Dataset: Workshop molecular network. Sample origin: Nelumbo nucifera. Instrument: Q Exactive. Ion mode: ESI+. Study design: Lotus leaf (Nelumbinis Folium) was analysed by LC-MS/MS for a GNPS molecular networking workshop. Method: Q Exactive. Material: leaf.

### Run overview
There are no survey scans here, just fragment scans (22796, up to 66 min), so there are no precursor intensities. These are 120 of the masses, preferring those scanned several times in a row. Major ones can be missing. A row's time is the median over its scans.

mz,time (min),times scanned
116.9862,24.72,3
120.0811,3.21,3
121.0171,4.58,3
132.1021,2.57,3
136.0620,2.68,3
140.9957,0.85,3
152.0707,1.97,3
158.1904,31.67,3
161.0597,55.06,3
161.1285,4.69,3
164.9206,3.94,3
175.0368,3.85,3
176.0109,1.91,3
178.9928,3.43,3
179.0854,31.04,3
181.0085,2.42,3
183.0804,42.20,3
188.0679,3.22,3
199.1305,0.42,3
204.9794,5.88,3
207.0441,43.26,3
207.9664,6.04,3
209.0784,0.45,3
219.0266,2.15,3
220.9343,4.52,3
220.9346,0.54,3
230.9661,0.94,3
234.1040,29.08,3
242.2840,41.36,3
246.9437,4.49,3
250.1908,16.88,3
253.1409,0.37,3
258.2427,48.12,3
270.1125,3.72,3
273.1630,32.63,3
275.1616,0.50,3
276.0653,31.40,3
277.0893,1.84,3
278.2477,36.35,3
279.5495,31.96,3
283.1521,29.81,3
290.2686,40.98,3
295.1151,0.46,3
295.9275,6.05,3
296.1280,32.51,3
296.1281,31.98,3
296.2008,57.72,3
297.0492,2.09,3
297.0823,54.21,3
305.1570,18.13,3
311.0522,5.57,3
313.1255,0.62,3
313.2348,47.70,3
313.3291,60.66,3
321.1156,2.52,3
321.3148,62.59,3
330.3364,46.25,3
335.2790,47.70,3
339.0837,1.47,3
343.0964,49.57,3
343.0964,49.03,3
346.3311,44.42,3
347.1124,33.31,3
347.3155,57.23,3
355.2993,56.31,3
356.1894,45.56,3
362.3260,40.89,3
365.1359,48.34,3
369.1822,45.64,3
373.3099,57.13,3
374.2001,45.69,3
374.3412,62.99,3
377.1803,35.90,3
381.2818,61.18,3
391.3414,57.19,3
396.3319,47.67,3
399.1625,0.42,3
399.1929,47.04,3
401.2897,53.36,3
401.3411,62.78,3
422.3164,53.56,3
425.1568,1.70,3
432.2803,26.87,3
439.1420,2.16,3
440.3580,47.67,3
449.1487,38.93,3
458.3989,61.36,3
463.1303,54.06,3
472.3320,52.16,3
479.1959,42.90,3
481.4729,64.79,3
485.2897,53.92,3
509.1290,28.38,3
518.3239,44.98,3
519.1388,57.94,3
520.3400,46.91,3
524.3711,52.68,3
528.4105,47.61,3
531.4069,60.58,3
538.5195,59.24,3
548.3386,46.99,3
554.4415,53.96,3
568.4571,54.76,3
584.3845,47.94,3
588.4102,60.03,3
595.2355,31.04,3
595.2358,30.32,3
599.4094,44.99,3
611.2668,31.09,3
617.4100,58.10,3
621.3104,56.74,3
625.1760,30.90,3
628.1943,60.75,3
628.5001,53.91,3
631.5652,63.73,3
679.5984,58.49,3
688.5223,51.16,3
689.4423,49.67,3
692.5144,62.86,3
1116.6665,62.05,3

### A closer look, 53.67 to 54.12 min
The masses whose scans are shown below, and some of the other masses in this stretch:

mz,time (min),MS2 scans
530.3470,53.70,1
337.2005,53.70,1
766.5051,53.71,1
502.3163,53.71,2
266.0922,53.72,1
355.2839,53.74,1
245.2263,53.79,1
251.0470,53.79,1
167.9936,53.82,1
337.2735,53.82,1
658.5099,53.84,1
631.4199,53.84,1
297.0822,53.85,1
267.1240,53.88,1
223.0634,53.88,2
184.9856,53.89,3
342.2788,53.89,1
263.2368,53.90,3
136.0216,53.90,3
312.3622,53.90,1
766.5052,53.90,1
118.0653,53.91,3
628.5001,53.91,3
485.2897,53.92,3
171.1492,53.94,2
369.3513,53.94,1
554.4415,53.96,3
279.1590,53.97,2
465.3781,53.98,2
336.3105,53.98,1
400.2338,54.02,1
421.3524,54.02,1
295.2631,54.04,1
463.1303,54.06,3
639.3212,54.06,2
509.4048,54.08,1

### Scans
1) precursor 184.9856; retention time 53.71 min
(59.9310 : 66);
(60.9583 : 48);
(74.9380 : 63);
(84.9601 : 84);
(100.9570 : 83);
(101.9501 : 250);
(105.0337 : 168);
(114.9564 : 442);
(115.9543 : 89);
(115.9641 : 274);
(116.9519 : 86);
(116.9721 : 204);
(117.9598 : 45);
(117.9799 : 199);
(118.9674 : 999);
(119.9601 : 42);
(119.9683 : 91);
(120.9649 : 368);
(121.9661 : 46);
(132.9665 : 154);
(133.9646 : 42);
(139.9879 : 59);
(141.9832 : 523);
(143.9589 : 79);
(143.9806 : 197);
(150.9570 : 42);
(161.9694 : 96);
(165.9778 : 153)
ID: Reads as inorganic or metal-containing ion. Estimated probability 0.80.

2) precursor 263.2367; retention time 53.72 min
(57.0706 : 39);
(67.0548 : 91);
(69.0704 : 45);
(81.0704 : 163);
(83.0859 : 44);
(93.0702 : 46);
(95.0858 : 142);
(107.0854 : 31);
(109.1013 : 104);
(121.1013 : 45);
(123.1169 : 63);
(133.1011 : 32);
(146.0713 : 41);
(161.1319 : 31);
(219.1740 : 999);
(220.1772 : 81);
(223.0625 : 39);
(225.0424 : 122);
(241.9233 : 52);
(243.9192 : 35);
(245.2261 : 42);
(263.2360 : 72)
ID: Ion formula C18H31O+; adduct and structure open. Estimated probability 1.00.
Peak assignments:
m/z 263.2360 precursor
m/z 245.2261 C18H29+ loss of H2O
m/z 219.1740 C15H23O+ loss of C3H8
m/z 123.1169 C9H15+
m/z 121.1013 C9H13+
m/z 109.1013 C8H13+
m/z 95.0858 C7H11+
m/z 93.0702 C7H9+
m/z 83.0859 C6H11+
m/z 81.0704 C6H9+
m/z 69.0704 C5H9+
m/z 67.0548 C5H7+

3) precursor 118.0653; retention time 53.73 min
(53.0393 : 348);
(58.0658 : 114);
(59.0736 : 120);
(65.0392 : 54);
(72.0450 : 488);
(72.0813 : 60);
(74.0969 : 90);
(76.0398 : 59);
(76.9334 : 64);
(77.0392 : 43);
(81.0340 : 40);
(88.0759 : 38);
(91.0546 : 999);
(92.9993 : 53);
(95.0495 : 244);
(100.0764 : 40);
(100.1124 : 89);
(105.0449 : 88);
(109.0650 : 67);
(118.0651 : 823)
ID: Ion formula C8H8N+; adduct and structure open. Estimated probability 0.90.
Peak assignments:
m/z 118.0651 precursor
m/z 91.0546 C7H7+ loss of HCN
m/z 77.0392 C6H5+ loss of C2H3N
m/z 65.0392 C5H5+ loss of C3H3N
m/z 53.0393 C4H5+ loss of C4H3N

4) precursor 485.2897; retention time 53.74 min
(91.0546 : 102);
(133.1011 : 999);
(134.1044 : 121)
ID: C29H40O6, [M+H]+: CCCc1ccc(C2OC(C(O)CO)C3OC(c4ccc(CCC)cc4)OC(CCC)C3O2)cc1 or an isomer (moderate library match).
Peak assignments:
m/z 133.1011 C10H13+
m/z 91.0546 C7H7+

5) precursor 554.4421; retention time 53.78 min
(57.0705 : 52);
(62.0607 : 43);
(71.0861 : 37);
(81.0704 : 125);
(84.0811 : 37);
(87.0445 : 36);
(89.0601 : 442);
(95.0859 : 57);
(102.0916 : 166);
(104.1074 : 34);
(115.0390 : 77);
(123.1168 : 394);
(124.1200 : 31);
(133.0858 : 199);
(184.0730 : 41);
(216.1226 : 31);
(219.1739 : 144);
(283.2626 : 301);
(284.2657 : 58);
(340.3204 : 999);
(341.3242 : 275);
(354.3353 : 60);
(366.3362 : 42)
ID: Ion formula C32H60NO6+; adduct and structure open. Estimated probability 0.96.
Peak assignments:
m/z 366.3362 C23H44NO2+
m/z 340.3204 C21H42NO2+
m/z 283.2626 C18H35O2+
m/z 219.1739 C15H23O+
m/z 123.1168 C9H15+
m/z 115.0390 C5H7O3+
m/z 102.0916 C5H12NO+
m/z 95.0859 C7H11+
m/z 81.0704 C6H9+
m/z 62.0607 C2H8NO+
m/z 57.0705 C4H9+

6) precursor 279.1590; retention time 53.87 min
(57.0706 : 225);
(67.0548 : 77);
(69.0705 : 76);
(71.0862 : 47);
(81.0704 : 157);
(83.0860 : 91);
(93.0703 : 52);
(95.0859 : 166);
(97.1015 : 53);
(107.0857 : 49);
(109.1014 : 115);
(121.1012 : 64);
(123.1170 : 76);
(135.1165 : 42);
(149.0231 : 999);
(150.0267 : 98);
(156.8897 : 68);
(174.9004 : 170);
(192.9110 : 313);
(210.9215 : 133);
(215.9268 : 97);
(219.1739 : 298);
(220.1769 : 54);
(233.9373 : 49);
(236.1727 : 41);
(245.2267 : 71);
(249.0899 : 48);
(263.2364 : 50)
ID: Ion C16H23O4+, likely [M+H]+ of C16H22O4; structure open. Estimated probability 0.98. Likely class: Benzene and substituted derivatives.
Peak assignments:
m/z 149.0231 C8H5O3+
m/z 135.1165 C10H15+
m/z 123.1170 C9H15+
m/z 121.1012 C9H13+
m/z 109.1014 C8H13+
m/z 107.0857 C8H11+
m/z 97.1015 C7H13+
m/z 95.0859 C7H11+
m/z 93.0703 C7H9+
m/z 83.0860 C6H11+
m/z 81.0704 C6H9+
m/z 71.0862 C5H11+
m/z 69.0705 C5H9+
m/z 67.0548 C5H7+
m/z 57.0706 C4H9+
Possible structures for C16H22O4 [M+H]+ (probability):
18% Dibutyl phthalate, CCCCOC(=O)c1ccccc1C(=O)OCCCC
6% Diisobutyl phthalate, CC(C)COC(=O)c1ccccc1C(=O)OCC(C)C
3% MEHP, CCCCC(CC)COC(=O)c1ccccc1C(=O)O
73% something else

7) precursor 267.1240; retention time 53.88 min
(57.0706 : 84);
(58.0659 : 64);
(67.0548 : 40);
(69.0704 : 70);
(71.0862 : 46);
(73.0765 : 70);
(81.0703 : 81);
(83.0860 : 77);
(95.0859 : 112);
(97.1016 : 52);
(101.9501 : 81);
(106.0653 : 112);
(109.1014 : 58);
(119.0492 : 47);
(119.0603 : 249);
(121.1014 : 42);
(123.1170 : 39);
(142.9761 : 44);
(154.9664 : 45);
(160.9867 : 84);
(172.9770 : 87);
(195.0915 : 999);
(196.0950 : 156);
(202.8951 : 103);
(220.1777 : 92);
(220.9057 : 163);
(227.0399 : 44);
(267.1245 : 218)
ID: Ranked ion formulas (unconfirmed): C15H15N4O+ 0.68. If right, neutral C15H14N4O, [M+H]+. Assuming C15H15N4O+: fragments: 195.0915 C13H11N2+, 119.0603 C7H7N2+, 119.0492 C8H7O+, 106.0653 C7H8N+, 95.0859 C7H11+, 81.0703 C6H9+, 73.0765 C3H9N2+, 69.0704 C5H9+, 67.0548 C5H7+, 58.0659 C3H8N+, 57.0706 C4H9+. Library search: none.

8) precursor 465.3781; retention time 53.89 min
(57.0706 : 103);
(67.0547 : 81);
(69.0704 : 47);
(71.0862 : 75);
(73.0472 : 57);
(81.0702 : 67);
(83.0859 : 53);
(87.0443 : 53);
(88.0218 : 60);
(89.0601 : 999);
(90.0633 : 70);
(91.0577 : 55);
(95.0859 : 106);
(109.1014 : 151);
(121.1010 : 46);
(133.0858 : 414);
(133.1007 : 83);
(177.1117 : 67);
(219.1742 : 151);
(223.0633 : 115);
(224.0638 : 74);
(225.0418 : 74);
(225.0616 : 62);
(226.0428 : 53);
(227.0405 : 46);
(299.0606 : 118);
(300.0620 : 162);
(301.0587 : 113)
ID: Best ion formula, uncertain: C25H53O7+. Estimated probability 0.60.
Peak assignments:
m/z 219.1742 C15H23O+
m/z 133.1007 C10H13+
m/z 121.1010 C9H13+
m/z 109.1014 C8H13+
m/z 95.0859 C7H11+
m/z 87.0443 C4H7O2+
m/z 83.0859 C6H11+
m/z 81.0702 C6H9+
m/z 71.0862 C5H11+
m/z 69.0704 C5H9+
m/z 67.0547 C5H7+
m/z 57.0706 C4H9+
Possible structures for C25H52O7 [M+H]+ (probability):
20% CCCCCCCCCCCCCOCCOCCOCCOCCOCCOCCO
80% something else

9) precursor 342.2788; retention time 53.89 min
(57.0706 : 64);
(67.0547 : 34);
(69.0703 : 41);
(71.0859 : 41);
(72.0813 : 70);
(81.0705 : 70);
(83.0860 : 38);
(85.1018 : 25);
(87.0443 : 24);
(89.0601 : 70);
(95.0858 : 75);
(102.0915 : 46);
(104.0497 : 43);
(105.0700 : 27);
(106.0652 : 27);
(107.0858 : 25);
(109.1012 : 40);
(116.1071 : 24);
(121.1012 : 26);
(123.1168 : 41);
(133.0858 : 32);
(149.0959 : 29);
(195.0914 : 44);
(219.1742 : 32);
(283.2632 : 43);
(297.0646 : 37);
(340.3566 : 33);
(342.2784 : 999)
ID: Best ion formula, uncertain: C23H36NO+. Estimated probability 0.58.
Peak assignments:
m/z 342.2784 precursor
m/z 219.1742 C15H23O+
m/z 149.0959 C10H13O+
m/z 123.1168 C9H15+
m/z 121.1012 C9H13+
m/z 116.1071 C6H14NO+
m/z 109.1012 C8H13+
m/z 107.0858 C8H11+
m/z 106.0652 C7H8N+
m/z 105.0700 C8H9+
m/z 104.0497 C7H6N+
m/z 102.0915 C5H12NO+
m/z 95.0858 C7H11+
m/z 85.1018 C6H13+
m/z 83.0860 C6H11+
m/z 81.0705 C6H9+
m/z 72.0813 C4H10N+
m/z 71.0859 C5H11+
m/z 69.0703 C5H9+
m/z 67.0547 C5H7+
m/z 57.0706 C4H9+

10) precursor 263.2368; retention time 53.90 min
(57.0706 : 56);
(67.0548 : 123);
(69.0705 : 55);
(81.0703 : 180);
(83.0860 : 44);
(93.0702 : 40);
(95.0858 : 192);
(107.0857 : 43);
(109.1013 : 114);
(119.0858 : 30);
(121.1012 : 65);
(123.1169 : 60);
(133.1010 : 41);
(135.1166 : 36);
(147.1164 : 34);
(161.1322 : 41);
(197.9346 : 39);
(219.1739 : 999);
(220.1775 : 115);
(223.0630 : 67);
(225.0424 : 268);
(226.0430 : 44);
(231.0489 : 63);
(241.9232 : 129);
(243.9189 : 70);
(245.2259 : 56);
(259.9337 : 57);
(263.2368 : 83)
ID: Ion formula C18H31O+; adduct and structure open. Estimated probability 1.00.
Peak assignments:
m/z 263.2368 precursor
m/z 245.2259 C18H29+ loss of H2O
m/z 219.1739 C15H23O+ loss of C3H8
m/z 161.1322 C12H17+
m/z 133.1010 C10H13+
m/z 123.1169 C9H15+
m/z 121.1012 C9H13+
m/z 109.1013 C8H13+
m/z 107.0857 C8H11+
m/z 95.0858 C7H11+
m/z 83.0860 C6H11+
m/z 81.0703 C6H9+
m/z 69.0705 C5H9+
m/z 67.0548 C5H7+
m/z 57.0706 C4H9+

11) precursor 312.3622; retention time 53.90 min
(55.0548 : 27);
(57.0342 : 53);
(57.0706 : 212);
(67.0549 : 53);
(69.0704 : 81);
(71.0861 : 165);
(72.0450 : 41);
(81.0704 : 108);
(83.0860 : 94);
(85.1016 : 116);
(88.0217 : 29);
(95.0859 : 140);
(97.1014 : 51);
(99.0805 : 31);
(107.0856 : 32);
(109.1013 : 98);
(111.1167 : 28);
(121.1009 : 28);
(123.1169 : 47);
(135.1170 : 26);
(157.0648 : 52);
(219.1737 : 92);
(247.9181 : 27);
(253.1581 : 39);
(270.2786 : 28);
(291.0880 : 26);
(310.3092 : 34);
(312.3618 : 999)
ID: Best ion formula, uncertain: C21H46N+.

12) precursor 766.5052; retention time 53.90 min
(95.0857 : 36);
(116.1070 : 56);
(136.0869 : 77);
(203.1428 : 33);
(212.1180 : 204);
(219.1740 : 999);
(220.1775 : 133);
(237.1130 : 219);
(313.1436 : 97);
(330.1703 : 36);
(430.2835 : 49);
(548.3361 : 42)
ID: Low-mass fragments fit 136.0869 C7H10N3+, 116.1070 C6H14NO+. No confident formula. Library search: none.

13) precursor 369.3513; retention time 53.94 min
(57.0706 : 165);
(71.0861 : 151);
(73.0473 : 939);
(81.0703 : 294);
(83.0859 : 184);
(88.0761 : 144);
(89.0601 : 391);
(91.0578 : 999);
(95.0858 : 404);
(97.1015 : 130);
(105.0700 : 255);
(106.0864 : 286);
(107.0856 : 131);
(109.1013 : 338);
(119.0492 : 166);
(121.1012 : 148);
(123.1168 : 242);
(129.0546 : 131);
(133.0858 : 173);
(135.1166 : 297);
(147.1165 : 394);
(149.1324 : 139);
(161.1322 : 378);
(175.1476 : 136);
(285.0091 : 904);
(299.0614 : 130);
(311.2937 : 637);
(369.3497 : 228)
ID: Ion formula C27H45+; adduct and structure open. This scan alone may not settle the call. Much of the strong signal is not assigned to this ion.

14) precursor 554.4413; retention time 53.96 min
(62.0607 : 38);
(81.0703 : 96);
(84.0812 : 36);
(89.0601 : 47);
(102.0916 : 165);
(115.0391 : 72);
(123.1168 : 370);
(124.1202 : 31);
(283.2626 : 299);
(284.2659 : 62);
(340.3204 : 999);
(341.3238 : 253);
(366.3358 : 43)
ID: Ion formula C32H60NO6+; adduct and structure open. Estimated probability 0.96. Likely class: Fatty Acyls.
Peak assignments:
m/z 340.3204 C21H42NO2+
m/z 283.2626 C18H35O2+
m/z 123.1168 C9H15+
m/z 115.0391 C5H7O3+
m/z 102.0916 C5H12NO+
m/z 81.0703 C6H9+

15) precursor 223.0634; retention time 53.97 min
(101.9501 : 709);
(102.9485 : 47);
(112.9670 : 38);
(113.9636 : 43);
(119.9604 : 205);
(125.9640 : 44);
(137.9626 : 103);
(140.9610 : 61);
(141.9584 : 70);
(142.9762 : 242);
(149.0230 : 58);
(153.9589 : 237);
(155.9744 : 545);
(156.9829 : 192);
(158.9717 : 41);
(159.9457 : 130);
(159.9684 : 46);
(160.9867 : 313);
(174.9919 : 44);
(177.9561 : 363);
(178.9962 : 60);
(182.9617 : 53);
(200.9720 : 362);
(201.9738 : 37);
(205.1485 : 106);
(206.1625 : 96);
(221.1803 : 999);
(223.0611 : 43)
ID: Likely iron adduct ion: FeC8H18NONa+. Estimated probability 0.94.

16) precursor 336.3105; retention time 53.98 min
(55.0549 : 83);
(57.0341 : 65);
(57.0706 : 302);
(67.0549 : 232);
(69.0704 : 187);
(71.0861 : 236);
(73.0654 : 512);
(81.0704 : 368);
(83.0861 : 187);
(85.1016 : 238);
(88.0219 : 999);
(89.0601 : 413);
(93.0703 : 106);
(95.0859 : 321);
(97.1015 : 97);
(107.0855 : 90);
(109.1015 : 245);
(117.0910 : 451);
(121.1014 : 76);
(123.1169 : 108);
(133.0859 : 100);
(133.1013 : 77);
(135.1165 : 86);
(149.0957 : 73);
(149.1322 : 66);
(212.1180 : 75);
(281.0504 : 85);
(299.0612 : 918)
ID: Low-mass fragments fit 135.1165 C10H15+, 133.1013 C10H13+, 133.0859 C6H13O3+, 123.1169 C9H15+, 121.1014 C9H13+, 117.0910 C6H13O2+, 109.1015 C8H13+, 107.0855 C8H11+, 97.1015 C7H13+, 95.0859 C7H11+, 93.0703 C7H9+, 89.0601 C4H9O2+, 85.1016 C6H13+, 83.0861 C6H11+, 81.0704 C6H9+, 73.0654 C4H9O+, 71.0861 C5H11+, 69.0704 C5H9+. No confident formula. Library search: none.

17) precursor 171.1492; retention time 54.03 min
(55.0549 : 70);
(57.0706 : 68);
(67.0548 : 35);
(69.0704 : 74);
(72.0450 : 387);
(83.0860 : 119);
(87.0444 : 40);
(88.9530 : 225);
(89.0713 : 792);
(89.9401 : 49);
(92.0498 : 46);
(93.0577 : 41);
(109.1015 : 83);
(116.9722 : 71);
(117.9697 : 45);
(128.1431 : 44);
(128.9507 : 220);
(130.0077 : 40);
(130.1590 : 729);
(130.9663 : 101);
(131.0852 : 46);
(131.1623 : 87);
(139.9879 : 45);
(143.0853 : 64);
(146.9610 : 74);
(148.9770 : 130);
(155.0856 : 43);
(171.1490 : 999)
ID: Ion C9H19N2O+, likely [M+H]+ of C9H18N2O; structure open.

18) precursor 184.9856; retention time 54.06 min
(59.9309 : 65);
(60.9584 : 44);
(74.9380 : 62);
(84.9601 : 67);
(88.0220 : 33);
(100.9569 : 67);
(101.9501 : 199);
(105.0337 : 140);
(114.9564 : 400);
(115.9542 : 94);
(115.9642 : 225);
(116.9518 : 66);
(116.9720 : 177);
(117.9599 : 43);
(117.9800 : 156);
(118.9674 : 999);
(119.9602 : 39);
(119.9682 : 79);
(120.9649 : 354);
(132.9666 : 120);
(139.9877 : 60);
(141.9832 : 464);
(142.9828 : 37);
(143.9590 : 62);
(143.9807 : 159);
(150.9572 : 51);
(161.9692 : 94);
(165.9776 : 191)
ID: Reads as inorganic or metal-containing ion. Estimated probability 0.80.

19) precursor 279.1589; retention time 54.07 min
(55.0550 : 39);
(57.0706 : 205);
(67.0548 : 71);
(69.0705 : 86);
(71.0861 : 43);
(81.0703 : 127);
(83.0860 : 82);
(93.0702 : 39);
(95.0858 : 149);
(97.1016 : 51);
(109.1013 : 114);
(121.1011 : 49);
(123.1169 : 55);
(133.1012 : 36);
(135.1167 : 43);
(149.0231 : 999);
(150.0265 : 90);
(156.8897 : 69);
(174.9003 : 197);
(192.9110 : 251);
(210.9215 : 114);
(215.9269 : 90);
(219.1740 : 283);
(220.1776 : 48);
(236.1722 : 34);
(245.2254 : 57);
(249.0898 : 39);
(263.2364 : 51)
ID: Ion C16H23O4+, likely [M+H]+ of C16H22O4; structure open. Estimated probability 0.98.
Peak assignments:
m/z 149.0231 C8H5O3+
m/z 135.1167 C10H15+
m/z 123.1169 C9H15+
m/z 121.1011 C9H13+
m/z 109.1013 C8H13+
m/z 97.1016 C7H13+
m/z 95.0858 C7H11+
m/z 83.0860 C6H11+
m/z 81.0703 C6H9+
m/z 71.0861 C5H11+
m/z 69.0705 C5H9+
m/z 67.0548 C5H7+
m/z 57.0706 C4H9+
Possible structures for C16H22O4 [M+H]+ (probability):
18% Dibutyl phthalate, CCCCOC(=O)c1ccccc1C(=O)OCCCC
6% Diisobutyl phthalate, CC(C)COC(=O)c1ccccc1C(=O)OCC(C)C
3% MEHP, CCCCC(CC)COC(=O)c1ccccc1C(=O)O
73% something else

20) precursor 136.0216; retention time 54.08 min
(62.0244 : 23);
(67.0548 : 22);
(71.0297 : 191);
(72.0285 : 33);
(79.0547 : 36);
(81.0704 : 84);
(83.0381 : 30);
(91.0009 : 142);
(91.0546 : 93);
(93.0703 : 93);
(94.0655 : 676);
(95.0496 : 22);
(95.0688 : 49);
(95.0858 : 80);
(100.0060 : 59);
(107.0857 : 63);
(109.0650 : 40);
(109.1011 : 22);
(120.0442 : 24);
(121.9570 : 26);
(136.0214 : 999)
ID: Best ion formula, uncertain: C7H6NS+. The call may need more than this one scan. Much of the strong signal is not assigned to this ion.

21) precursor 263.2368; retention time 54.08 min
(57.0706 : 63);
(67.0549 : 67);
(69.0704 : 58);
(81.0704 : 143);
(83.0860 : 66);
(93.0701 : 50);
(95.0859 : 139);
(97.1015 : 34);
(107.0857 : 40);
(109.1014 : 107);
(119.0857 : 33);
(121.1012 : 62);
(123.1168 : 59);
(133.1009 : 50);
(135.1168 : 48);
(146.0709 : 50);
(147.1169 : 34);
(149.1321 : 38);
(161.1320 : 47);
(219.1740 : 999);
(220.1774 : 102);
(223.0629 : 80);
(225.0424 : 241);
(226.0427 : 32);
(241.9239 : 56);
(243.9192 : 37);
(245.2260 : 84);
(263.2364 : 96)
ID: Ion formula C18H31O+; adduct and structure open. Estimated probability 1.00.
Peak assignments:
m/z 263.2364 precursor
m/z 245.2260 C18H29+ loss of H2O
m/z 219.1740 C15H23O+ loss of C3H8
m/z 161.1320 C12H17+
m/z 135.1168 C10H15+
m/z 133.1009 C10H13+
m/z 123.1168 C9H15+
m/z 121.1012 C9H13+
m/z 109.1014 C8H13+
m/z 107.0857 C8H11+
m/z 95.0859 C7H11+
m/z 93.0701 C7H9+
m/z 83.0860 C6H11+
m/z 81.0704 C6H9+
m/z 69.0704 C5H9+
m/z 67.0549 C5H7+
m/z 57.0706 C4H9+

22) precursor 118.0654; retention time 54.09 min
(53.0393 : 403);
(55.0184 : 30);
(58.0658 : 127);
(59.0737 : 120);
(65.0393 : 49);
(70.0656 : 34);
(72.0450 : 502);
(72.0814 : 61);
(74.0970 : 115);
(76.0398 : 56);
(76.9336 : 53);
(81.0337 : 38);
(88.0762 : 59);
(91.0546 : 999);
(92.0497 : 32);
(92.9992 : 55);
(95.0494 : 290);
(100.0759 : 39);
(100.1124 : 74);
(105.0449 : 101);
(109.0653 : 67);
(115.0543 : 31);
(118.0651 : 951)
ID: Ion formula C8H8N+; adduct and structure open. Estimated probability 0.90.
Peak assignments:
m/z 118.0651 precursor
m/z 91.0546 C7H7+ loss of HCN
m/z 65.0393 C5H5+ loss of C3H3N
m/z 53.0393 C4H5+ loss of C4H3N

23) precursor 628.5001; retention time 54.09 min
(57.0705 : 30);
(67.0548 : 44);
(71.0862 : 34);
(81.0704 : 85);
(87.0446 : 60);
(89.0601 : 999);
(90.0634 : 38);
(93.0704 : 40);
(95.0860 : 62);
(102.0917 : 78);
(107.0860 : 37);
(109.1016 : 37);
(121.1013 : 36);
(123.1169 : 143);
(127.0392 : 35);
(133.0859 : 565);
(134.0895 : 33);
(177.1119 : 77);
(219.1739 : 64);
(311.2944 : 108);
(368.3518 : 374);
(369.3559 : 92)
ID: Best ion formula, uncertain: C32H70NO10+. The call may need more than this one scan. Estimated probability 0.59.
Peak assignments:
m/z 311.2944 C20H39O2+
m/z 219.1739 C15H23O+
m/z 177.1119 C8H17O4+
m/z 133.0859 C6H13O3+
m/z 123.1169 C9H15+
m/z 95.0860 C7H11+
m/z 89.0601 C4H9O2+
m/z 87.0446 C4H7O2+
m/z 81.0704 C6H9+
m/z 67.0548 C5H7+
Possible structures for C32H66O10 [M+NH4]+ (probability):
11% CCCCCCCCOCC(C)OCC(C)OCC(C)OCC(C)OCC(C)OCC(C)OCCOCCOCCO (in silico)
89% something else

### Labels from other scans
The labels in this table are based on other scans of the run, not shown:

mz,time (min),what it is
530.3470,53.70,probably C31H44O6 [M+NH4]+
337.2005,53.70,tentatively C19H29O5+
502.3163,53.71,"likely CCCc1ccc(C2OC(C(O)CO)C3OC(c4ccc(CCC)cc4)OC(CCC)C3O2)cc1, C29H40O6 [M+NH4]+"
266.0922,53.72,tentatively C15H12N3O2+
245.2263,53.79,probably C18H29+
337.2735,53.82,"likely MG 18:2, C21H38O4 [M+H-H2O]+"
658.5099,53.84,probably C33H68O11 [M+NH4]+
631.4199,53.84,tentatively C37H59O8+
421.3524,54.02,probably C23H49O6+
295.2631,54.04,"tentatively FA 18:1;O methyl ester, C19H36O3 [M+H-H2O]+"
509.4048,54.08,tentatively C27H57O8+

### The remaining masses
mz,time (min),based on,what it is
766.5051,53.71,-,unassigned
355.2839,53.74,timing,probably [M+H]+ of the molecule that gives 337.2735 (likely MG 18:2)
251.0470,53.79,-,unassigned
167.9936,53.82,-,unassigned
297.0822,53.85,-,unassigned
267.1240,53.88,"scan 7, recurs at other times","unassigned (perhaps background, or a peak's tail)"
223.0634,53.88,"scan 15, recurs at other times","probably an iron adduct ion (perhaps background, or a peak's tail)"
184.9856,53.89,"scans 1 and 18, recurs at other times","probably an inorganic or metal-containing ion (perhaps background, or a peak's tail)"
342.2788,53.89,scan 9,tentatively C23H36NO+
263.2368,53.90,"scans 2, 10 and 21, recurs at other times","C18H31O+ (perhaps background, or a peak's tail)"
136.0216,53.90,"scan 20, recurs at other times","tentatively C7H6NS+ (the spectrum may be mixed) (perhaps background, or a peak's tail)"
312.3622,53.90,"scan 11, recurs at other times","tentatively C21H46N+ (perhaps background, or a peak's tail)"
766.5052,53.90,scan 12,unassigned
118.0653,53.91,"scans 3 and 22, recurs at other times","C8H8N+ (perhaps background, or a peak's tail)"
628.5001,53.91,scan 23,tentatively C32H70NO10+
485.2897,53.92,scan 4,"tentatively CCCc1ccc(C2OC(C(O)CO)C3OC(c4ccc(CCC)cc4)OC(CCC)C3O2)cc1 or an isomer, C29H40O6 [M+H]+"
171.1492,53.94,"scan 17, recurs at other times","probably C9H18N2O [M+H]+ (perhaps background, or a peak's tail)"
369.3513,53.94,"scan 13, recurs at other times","probably C27H45+ (the spectrum may be mixed) (perhaps background, or a peak's tail)"
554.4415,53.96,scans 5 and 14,C32H60NO6+
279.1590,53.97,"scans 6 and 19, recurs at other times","probably C16H22O4 [M+H]+ (perhaps background, or a peak's tail)"
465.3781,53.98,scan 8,tentatively C25H53O7+
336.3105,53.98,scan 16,unassigned
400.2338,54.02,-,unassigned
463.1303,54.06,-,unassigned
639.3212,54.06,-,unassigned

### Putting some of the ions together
- At 53.82 min, 2 masses probably come from one molecule, likely MG 18:2 (C21H38O4): 337.2735 [M+H-H2O]+ and 355.2839 [M+H]+.